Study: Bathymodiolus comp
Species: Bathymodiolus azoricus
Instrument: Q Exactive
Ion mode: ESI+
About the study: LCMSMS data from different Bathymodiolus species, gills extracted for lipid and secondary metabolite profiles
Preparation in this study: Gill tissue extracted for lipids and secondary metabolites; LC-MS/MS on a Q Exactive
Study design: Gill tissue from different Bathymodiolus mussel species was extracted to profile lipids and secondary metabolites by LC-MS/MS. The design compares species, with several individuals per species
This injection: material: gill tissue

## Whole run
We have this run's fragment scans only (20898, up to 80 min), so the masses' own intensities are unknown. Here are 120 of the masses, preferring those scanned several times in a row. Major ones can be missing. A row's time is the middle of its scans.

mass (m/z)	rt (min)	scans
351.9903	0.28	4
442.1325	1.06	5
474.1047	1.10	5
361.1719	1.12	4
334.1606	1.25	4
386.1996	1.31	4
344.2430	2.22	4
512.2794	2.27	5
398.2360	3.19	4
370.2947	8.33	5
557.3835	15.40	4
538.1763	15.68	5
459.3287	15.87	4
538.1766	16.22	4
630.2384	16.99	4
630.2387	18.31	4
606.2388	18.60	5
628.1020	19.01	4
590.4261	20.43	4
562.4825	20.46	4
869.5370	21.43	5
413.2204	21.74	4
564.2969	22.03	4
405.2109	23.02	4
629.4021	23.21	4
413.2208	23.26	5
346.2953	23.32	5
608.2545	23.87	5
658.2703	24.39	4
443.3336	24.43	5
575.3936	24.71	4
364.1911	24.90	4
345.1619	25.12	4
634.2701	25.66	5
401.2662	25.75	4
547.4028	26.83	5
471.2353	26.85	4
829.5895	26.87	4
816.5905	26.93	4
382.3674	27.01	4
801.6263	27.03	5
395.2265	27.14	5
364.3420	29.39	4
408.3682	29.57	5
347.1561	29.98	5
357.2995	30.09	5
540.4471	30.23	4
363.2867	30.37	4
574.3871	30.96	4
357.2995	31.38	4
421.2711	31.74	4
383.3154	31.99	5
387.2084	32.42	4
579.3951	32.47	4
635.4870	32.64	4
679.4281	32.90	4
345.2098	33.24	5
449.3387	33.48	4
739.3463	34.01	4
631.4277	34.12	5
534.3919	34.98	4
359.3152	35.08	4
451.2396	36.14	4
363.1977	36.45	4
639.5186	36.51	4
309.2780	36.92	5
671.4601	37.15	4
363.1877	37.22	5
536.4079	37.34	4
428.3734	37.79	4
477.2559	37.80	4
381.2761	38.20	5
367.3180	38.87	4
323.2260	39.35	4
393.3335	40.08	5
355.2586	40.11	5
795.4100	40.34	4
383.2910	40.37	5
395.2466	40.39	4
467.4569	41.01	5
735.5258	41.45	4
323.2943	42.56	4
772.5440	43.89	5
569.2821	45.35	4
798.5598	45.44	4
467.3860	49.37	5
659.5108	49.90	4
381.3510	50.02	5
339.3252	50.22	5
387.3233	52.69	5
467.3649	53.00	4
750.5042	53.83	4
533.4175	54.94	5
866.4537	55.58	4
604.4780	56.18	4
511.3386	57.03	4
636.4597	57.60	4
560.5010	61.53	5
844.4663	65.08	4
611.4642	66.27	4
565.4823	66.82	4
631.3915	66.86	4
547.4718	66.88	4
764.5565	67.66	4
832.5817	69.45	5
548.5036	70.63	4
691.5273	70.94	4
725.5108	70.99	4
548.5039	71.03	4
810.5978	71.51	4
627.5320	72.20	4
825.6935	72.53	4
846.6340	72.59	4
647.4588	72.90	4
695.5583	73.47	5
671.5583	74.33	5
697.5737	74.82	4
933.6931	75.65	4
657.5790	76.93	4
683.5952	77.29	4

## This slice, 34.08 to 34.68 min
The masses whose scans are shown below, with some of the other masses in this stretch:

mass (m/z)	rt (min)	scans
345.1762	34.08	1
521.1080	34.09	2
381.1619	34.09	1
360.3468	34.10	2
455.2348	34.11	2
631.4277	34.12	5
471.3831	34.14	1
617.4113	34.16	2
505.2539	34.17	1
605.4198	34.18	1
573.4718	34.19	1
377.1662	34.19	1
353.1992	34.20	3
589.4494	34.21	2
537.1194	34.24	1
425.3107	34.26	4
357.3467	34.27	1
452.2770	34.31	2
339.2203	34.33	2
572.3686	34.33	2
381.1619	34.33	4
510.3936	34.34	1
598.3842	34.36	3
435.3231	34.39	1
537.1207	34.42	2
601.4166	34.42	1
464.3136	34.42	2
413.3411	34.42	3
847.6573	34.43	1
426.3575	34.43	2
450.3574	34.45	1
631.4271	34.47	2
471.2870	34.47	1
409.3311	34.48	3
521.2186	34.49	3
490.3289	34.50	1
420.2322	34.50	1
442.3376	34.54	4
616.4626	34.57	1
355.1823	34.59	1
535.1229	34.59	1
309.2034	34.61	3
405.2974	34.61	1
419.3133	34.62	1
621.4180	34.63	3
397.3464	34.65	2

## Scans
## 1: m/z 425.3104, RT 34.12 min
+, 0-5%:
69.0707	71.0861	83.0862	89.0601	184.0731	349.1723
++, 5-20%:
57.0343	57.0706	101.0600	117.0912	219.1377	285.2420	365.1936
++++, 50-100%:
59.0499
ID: C21H44O8, [M+H]+: PPG (7) or an isomer (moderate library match). CC(O)COC(C)COC(C)COC(C)COC(C)COC(C)COC(C)CO. Class: Organic oxygen compounds / Organooxygen compounds.
Fragment ions:
- 117.0912 C6H13O2+
- 89.0601 C4H9O2+
- 59.0499 C3H7O+
- 57.0343 C3H5O+

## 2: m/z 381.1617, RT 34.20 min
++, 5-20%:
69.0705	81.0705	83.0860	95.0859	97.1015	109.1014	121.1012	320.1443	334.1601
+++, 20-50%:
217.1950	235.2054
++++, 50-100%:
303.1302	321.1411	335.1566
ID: Neutral losses: CH2O2 to 335.1566, C2H4O2 to 321.1411. Fragments with one fitting formula: 121.1012 C9H13+, 109.1014 C8H13+, 97.1015 C7H13+, 95.0859 C7H11+, 83.0860 C6H11+, 81.0705 C6H9+, 69.0705 C5H9+. Ranked ion formulas (unconfirmed): C22H22FN2O3+, score 0.17. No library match.

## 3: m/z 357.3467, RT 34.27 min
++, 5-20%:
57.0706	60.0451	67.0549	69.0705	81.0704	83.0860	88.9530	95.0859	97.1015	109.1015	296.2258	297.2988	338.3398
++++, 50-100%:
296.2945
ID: Fragments with one fitting formula: 109.1015 C8H13+, 97.1015 C7H13+, 95.0859 C7H11+, 83.0860 C6H11+, 81.0704 C6H9+, 69.0705 C5H9+, 67.0549 C5H7+, 60.0451 C2H6NO+, 57.0706 C4H9+. Ranked ion formulas (unconfirmed): C21H45N2O2+, score 0.36. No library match.

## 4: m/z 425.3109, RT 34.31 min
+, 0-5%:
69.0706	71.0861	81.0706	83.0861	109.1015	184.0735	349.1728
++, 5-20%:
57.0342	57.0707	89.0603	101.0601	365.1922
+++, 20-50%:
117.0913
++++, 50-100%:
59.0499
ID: [M+H]+ of C21H44O8. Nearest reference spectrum PPG (7), CC(O)COC(C)COC(C)COC(C)COC(C)COC(C)COC(C)CO; the fit is partial, so an isomer is as likely. Class: Organooxygen compounds.
Fragment ions:
- 117.0913 C6H13O2+
- 89.0603 C4H9O2+
- 59.0499 C3H7O+
- 57.0342 C3H5O+

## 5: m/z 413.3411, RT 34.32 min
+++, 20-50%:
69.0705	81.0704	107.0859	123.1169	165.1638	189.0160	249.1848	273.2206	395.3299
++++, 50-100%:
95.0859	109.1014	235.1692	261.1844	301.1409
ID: Ion formula C28H45O2+; adduct and structure open. Estimated probability 1.00.
Fragment ions:
- 249.1848 C16H25O2+
- 235.1692 C15H23O2+
- 165.1638 C12H21+
- 123.1169 C9H15+
- 109.1014 C8H13+
- 107.0859 C8H11+
- 95.0859 C7H11+
- 81.0704 C6H9+
- 69.0705 C5H9+
Possible structures for C28H44O2 [M+H]+ (probability):
- 1alpha-hydroxyvitamin D2, C=C1C(=CC=C2CCCC3(C)C2CCC3C(C)C=CC(C)C(C)C)CC(O)CC1O, p=6%
- CC1C(O)CCC2(C)C1CCC1(C)C3CCC4(C)CCC(C)(C)CC4C3=CC(=O)C12, p=5%
- something else, p=89%

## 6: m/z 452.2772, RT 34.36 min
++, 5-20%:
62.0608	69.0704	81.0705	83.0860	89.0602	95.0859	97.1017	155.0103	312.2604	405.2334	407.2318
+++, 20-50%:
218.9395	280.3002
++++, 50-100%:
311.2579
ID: Ion formula C21H43NO7P+; adduct and structure open. Estimated probability 1.00. Class: Glycerophospholipids.
Fragment ions:
- 311.2579 C19H35O3+
- 280.3002 C19H38N+
- 155.0103 C3H8O5P+
- 97.1017 C7H13+
- 95.0859 C7H11+
- 89.0602 C4H9O2+
- 83.0860 C6H11+
- 81.0705 C6H9+
- 69.0704 C5H9+
- 62.0608 C2H8NO+

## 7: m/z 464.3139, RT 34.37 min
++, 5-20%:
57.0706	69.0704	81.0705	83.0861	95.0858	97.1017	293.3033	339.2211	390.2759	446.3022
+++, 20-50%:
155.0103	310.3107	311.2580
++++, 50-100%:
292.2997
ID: Likely formula C23H46NO6P ([M+H]+, ion C23H47NO6P+). Estimated probability 0.83. Class: Glycerophospholipids.
Fragment ions:
- 446.3022 C23H45NO5P+
- 311.2580 C19H35O3+
- 310.3107 C20H40NO+
- 292.2997 C20H38N+
- 155.0103 C3H8O5P+
- 97.1017 C7H13+
- 95.0858 C7H11+
- 83.0861 C6H11+
- 81.0705 C6H9+
- 69.0704 C5H9+
- 57.0706 C4H9+

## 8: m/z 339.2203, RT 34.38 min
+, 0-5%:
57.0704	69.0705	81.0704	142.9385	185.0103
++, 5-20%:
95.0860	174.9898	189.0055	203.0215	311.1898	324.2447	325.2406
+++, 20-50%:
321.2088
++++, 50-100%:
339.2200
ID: Neutral losses: C2H4 to 311.1898. Fragments with one fitting formula: 95.0860 C7H11+, 81.0704 C6H9+, 69.0705 C5H9+, 57.0704 C4H9+. No confident formula. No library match.

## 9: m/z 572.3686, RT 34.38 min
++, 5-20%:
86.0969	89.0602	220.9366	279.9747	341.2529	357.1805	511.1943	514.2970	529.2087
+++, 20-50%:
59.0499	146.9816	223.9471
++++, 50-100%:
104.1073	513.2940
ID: Likely formula C28H56NO7P ([M+Na]+, ion C28H56NNaO7P+). Estimated probability 0.95. Class: Glycerophospholipids.
Fragment ions:
- 357.1805 C16H31NaO5P+
- 146.9816 C2H5NaO4P+
- 104.1073 C5H14NO+
- 86.0969 C5H12N+
- 59.0499 C3H7O+

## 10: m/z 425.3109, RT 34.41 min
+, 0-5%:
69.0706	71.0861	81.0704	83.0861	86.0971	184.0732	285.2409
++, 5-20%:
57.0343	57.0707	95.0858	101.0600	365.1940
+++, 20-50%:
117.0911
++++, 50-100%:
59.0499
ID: C21H44O8, [M+H]+: PPG (7) or an isomer (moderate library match). CC(COC(C)COC(C)COC(C)COC(C)COC(C)CO)OCC(C)O. Belongs to Organic oxygen compounds > Organooxygen compounds.
Fragment ions:
- 117.0911 C6H13O2+
- 59.0499 C3H7O+
- 57.0343 C3H5O+

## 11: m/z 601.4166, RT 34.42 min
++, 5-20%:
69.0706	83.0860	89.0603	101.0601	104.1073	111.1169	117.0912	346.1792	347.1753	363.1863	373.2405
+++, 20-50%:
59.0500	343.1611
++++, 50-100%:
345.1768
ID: Fragments with one fitting formula: 117.0912 C6H13O2+, 111.1169 C8H15+, 104.1073 C5H14NO+, 101.0601 C5H9O2+, 89.0603 C4H9O2+, 83.0860 C6H11+, 69.0706 C5H9+. No confident formula. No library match.

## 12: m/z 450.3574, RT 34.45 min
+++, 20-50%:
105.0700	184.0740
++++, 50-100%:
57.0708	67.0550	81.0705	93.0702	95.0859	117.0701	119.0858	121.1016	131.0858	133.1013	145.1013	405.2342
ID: Fragments with one fitting formula: 145.1013 C11H13+, 133.1013 C10H13+, 131.0858 C10H11+, 121.1016 C9H13+, 119.0858 C9H11+, 117.0701 C9H9+, 105.0700 C8H9+, 95.0859 C7H11+, 93.0702 C7H9+, 81.0705 C6H9+, 67.0550 C5H7+. No confident formula. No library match.

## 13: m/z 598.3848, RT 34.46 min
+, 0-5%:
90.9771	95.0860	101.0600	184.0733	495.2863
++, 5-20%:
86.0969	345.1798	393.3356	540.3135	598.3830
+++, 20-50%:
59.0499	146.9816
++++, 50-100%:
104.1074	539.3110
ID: Tentatively the lipid LPC 22:2 (C30H58NO7P, [M+Na]+). Estimated probability 0.60.
Fragment ions:
- 598.3830 precursor
- 539.3110 C27H49NaO7P+
- 393.3356 C23H46NaO3+
- 345.1798 C15H31NaO5P+
- 146.9816 C2H5NaO4P+
- 104.1074 C5H14NO+
- 86.0969 C5H12N+
- 59.0499 C3H7O+

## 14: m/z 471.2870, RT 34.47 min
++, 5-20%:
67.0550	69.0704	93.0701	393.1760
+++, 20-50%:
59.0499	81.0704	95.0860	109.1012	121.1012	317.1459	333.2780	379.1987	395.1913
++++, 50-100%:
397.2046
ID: Best ion formula, uncertain: C27H44KO4+. Another ion of the same compound would help confirm this.

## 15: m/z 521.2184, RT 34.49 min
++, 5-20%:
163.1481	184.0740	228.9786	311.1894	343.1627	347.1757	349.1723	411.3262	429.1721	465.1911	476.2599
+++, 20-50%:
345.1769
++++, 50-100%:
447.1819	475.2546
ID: Fragments with one fitting formula: 163.1481 C12H19+. No confident formula. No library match.

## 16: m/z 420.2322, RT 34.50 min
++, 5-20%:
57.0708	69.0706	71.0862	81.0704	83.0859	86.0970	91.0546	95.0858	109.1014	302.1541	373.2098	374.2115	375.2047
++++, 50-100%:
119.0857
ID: Fragments with one fitting formula: 119.0857 C9H11+, 109.1014 C8H13+, 95.0858 C7H11+, 91.0546 C7H7+, 86.0970 C5H12N+, 83.0859 C6H11+, 81.0704 C6H9+, 71.0862 C5H11+, 69.0706 C5H9+. No confident formula. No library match.

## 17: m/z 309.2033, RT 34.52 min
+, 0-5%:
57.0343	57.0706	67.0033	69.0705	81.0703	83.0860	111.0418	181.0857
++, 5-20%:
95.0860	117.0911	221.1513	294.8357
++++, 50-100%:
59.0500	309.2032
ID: Likely formula C16H30O4 ([M+Na]+, ion C16H30NaO4+). Estimated probability 0.81.
Fragment ions:
- 309.2032 precursor
- 221.1513 C12H22NaO2+
- 117.0911 C6H13O2+
- 111.0418 C4H8NaO2+
- 95.0860 C7H11+
- 83.0860 C6H11+
- 81.0703 C6H9+
- 69.0705 C5H9+
- 59.0500 C3H7O+
- 57.0706 C4H9+
- 57.0343 C3H5O+
Possible structures for C16H30O4 [M+Na]+ (probability):
- 3-butanoyloxydodecanoic acid, CCCCCCCCCC(CC(=O)O)OC(=O)CCC, p=15%
- CCCCCCCCCCC(OC(=O)CCC)C(=O)O (in silico), p=3%
- something else, p=82%

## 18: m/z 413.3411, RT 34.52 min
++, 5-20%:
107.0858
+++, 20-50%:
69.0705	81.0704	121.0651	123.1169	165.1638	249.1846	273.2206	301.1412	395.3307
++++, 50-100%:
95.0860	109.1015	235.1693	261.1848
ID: Ion formula C28H45O2+; adduct and structure open. Estimated probability 1.00.
Fragment ions:
- 395.3307 C28H43O+
- 261.1848 C17H25O2+
- 249.1846 C16H25O2+
- 235.1693 C15H23O2+
- 165.1638 C12H21+
- 123.1169 C9H15+
- 121.0651 C8H9O+
- 109.1015 C8H13+
- 107.0858 C8H11+
- 95.0860 C7H11+
- 81.0704 C6H9+
- 69.0705 C5H9+

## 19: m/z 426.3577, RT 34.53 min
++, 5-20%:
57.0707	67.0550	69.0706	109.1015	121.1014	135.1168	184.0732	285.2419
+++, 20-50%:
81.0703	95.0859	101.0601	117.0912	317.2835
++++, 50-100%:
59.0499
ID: Ion formula C25H48NO4+; adduct and structure open. Estimated probability 0.97.
Fragment ions:
- 317.2835 C22H37O+
- 285.2419 C17H33O3+
- 135.1168 C10H15+
- 121.1014 C9H13+
- 117.0912 C6H13O2+
- 109.1015 C8H13+
- 101.0601 C5H9O2+
- 95.0859 C7H11+
- 81.0703 C6H9+
- 69.0706 C5H9+
- 67.0550 C5H7+
- 59.0499 C3H7O+
- 57.0707 C4H9+

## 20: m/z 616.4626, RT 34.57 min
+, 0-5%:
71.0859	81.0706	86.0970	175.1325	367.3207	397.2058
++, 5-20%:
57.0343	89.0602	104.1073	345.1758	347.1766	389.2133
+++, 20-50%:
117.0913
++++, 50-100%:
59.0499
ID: [M+NH4]+ of C30H62O11: PPG (10), CC(O)COC(C)COC(C)COC(C)COC(C)COC(C)COC(C)COC(C)COC(C)COC(C)CO, or an isomer much like it. Estimated probability 0.92. Class: Organooxygen compounds.
Fragment ions:
- 345.1758 C13H29O10+
- 175.1325 C9H19O3+
- 117.0913 C6H13O2+
- 89.0602 C4H9O2+
- 81.0706 C6H9+
- 71.0859 C5H11+
- 59.0499 C3H7O+
- 57.0343 C3H5O+
Possible structures for C30H62O11 [M+NH4]+ (probability):
- PPG (10), CC(O)COC(C)COC(C)COC(C)COC(C)COC(C)COC(C)COC(C)COC(C)COC(C)CO, p=42%
- CC(O)COC(C)COC(C)COC(C)COC(C)COCC(C)OCC(C)OCC(C)OCC(C)OCC(C)O, p=3%
- something else, p=55%

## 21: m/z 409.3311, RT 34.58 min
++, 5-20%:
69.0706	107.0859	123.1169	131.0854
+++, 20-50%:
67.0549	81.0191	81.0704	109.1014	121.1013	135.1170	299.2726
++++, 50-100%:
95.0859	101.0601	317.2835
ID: Likely formula C25H44O4 ([M+H]+, ion C25H45O4+). Estimated probability 0.87.
Fragment ions:
- 317.2835 C22H37O+
- 135.1170 C10H15+
- 131.0854 C10H11+
- 123.1169 C9H15+
- 121.1013 C9H13+
- 109.1014 C8H13+
- 107.0859 C8H11+
- 101.0601 C5H9O2+
- 95.0859 C7H11+
- 81.0704 C6H9+
- 69.0706 C5H9+
- 67.0549 C5H7+

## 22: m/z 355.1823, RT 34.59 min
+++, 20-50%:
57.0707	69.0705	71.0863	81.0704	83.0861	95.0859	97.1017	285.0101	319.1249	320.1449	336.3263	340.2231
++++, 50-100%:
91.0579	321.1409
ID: Fragments with one fitting formula: 97.1017 C7H13+, 95.0859 C7H11+, 83.0861 C6H11+, 81.0704 C6H9+, 71.0863 C5H11+, 69.0705 C5H9+, 57.0707 C4H9+. No confident formula. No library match.

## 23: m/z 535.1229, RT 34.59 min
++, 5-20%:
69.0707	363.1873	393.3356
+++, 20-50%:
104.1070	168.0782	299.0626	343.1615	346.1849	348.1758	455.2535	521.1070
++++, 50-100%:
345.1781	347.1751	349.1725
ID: Fragments with one fitting formula: 104.1070 C5H14NO+, 69.0707 C5H9+. Often a marker: 104.1070 (choline); isomers are possible. No confident formula. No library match.

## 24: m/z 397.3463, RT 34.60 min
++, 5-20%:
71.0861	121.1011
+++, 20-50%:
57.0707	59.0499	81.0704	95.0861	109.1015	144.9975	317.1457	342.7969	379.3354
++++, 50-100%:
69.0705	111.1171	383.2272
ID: Likely formula C28H44O ([M+H]+, ion C28H45O+). Estimated probability 0.74.
Fragment ions:
- 379.3354 C28H43+
- 121.1011 C9H13+
- 111.1171 C8H15+
- 109.1015 C8H13+
- 95.0861 C7H11+
- 81.0704 C6H9+
- 71.0861 C5H11+
- 69.0705 C5H9+
- 59.0499 C3H7O+
- 57.0707 C4H9+
Possible structures for C28H44O [M+H]+ (probability):
- Ergosterol, CC(C)C(C)C=CC(C)C1CCC2C3=CC=C4CC(O)CCC4(C)C3CCC21C, p=7%
- C=C(CCC(C=O)C1CCC2C3=CCC4CCCCC4(C)C3CCC21C)C(C)C, p=6%
- Vitamin D2, C=C1CCC(O)CC1=CC=C1CCCC2(C)C1CCC2C(C)C=CC(C)C(C)C, p=5%
- something else, p=82%

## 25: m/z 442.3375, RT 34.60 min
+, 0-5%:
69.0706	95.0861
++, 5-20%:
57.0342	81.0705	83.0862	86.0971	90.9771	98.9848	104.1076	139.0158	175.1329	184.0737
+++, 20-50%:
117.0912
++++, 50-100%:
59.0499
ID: Likely PPG (7), CC(O)COC(C)COC(C)COC(C)COC(C)COC(C)COC(C)CO or a close isomer (C21H44O8, [M+NH4]+). Estimated probability 0.90. Class: Organooxygen compounds.
Fragment ions:
- 175.1329 C9H19O3+
- 117.0912 C6H13O2+
- 95.0861 C7H11+
- 83.0862 C6H11+
- 81.0705 C6H9+
- 69.0706 C5H9+
- 59.0499 C3H7O+
- 57.0342 C3H5O+
Possible structures for C21H44O8 [M+NH4]+ (probability):
- PPG (7), CC(O)COC(C)COC(C)COC(C)COC(C)COC(C)COC(C)CO, p=33%
- CC(O)COCC(C)OCC(C)OCC(C)OCC(C)OCC(C)OCC(C)O, p=6%
- something else, p=61%

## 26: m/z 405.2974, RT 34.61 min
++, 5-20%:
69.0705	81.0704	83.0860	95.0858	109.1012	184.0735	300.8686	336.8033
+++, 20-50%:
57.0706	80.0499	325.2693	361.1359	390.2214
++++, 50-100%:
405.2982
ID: Fragments with one fitting formula: 109.1012 C8H13+, 95.0858 C7H11+, 83.0860 C6H11+, 81.0704 C6H9+, 80.0499 C5H6N+, 69.0705 C5H9+, 57.0706 C4H9+. No confident formula. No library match.

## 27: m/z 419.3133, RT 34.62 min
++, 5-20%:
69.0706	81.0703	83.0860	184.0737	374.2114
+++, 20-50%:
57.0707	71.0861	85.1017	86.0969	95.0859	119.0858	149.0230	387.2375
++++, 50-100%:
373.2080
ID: Fragments with one fitting formula: 119.0858 C9H11+, 95.0859 C7H11+, 86.0969 C5H12N+, 85.1017 C6H13+, 83.0860 C6H11+, 81.0703 C6H9+, 71.0861 C5H11+, 69.0706 C5H9+. No confident formula. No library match.

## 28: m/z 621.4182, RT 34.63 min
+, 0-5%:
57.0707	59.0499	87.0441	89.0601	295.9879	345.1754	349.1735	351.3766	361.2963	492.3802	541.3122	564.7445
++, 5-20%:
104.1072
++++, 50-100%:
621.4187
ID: Ion formula C30H62NaO11+; adduct and structure open. Another ion of the same compound would help confirm this.

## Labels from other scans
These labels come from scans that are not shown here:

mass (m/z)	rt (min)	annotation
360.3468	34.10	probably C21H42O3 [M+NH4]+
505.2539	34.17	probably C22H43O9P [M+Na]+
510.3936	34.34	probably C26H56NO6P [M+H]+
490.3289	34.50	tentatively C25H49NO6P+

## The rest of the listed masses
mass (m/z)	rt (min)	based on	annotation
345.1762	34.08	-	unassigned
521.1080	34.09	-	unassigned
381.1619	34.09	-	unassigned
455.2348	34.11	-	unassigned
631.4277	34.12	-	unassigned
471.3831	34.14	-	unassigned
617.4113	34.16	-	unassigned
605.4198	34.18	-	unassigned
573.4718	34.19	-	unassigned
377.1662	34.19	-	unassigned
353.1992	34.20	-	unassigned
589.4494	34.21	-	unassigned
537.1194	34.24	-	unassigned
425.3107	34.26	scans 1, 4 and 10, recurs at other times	tentatively PPG (7) or an isomer, C21H44O8 [M+H]+, usually a lab contaminant (perhaps background, or a peak's tail)
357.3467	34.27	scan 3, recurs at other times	unassigned (perhaps background, or a peak's tail)
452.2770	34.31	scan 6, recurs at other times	C21H43NO7P+ (perhaps background, or a peak's tail)
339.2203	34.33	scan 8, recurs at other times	unassigned (perhaps background, or a peak's tail)
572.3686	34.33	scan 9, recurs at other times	probably C28H56NO7P [M+Na]+ (perhaps background, or a peak's tail)
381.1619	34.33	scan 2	unassigned
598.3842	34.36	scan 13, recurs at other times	tentatively LPC 22:2, C30H58NO7P [M+Na]+ (perhaps background, or a peak's tail)
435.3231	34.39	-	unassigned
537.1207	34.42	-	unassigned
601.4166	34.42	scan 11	unassigned
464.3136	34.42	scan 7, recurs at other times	probably C23H46NO6P [M+H]+ (perhaps background, or a peak's tail)
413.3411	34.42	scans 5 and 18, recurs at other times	C28H45O2+ (perhaps background, or a peak's tail)
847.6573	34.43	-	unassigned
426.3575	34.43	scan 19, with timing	probably [M+NH4]+ of the molecule that gives 409.3311 (C25H44O4)
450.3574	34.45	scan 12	unassigned
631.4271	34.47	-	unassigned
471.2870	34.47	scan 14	tentatively C27H44KO4+
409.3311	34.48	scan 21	probably C25H44O4 [M+H]+
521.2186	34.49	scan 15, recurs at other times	unassigned (perhaps background, or a peak's tail)
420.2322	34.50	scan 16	unassigned
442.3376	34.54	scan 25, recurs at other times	likely PPG (7) or an isomer, C21H44O8 [M+NH4]+, usually a lab contaminant (perhaps background, or a peak's tail)
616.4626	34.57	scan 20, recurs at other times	PPG (10) or an isomer, C30H62O11 [M+NH4]+, usually a lab contaminant (perhaps background, or a peak's tail)
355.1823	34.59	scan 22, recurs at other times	unassigned (perhaps background, or a peak's tail)
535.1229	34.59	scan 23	unassigned
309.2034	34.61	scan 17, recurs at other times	probably C16H30O4 [M+Na]+ (perhaps background, or a peak's tail)
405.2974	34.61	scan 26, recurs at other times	unassigned (perhaps background, or a peak's tail)
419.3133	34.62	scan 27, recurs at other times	unassigned (perhaps background, or a peak's tail)
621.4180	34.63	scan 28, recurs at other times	probably C30H62NaO11+ (perhaps background, or a peak's tail)
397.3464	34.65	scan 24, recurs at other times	probably C28H44O [M+H]+ (perhaps background, or a peak's tail)

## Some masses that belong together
- At 34.48 min, 2 masses probably come from one molecule, C25H44O4: 409.3311 [M+H]+ and 426.3575 [M+NH4]+.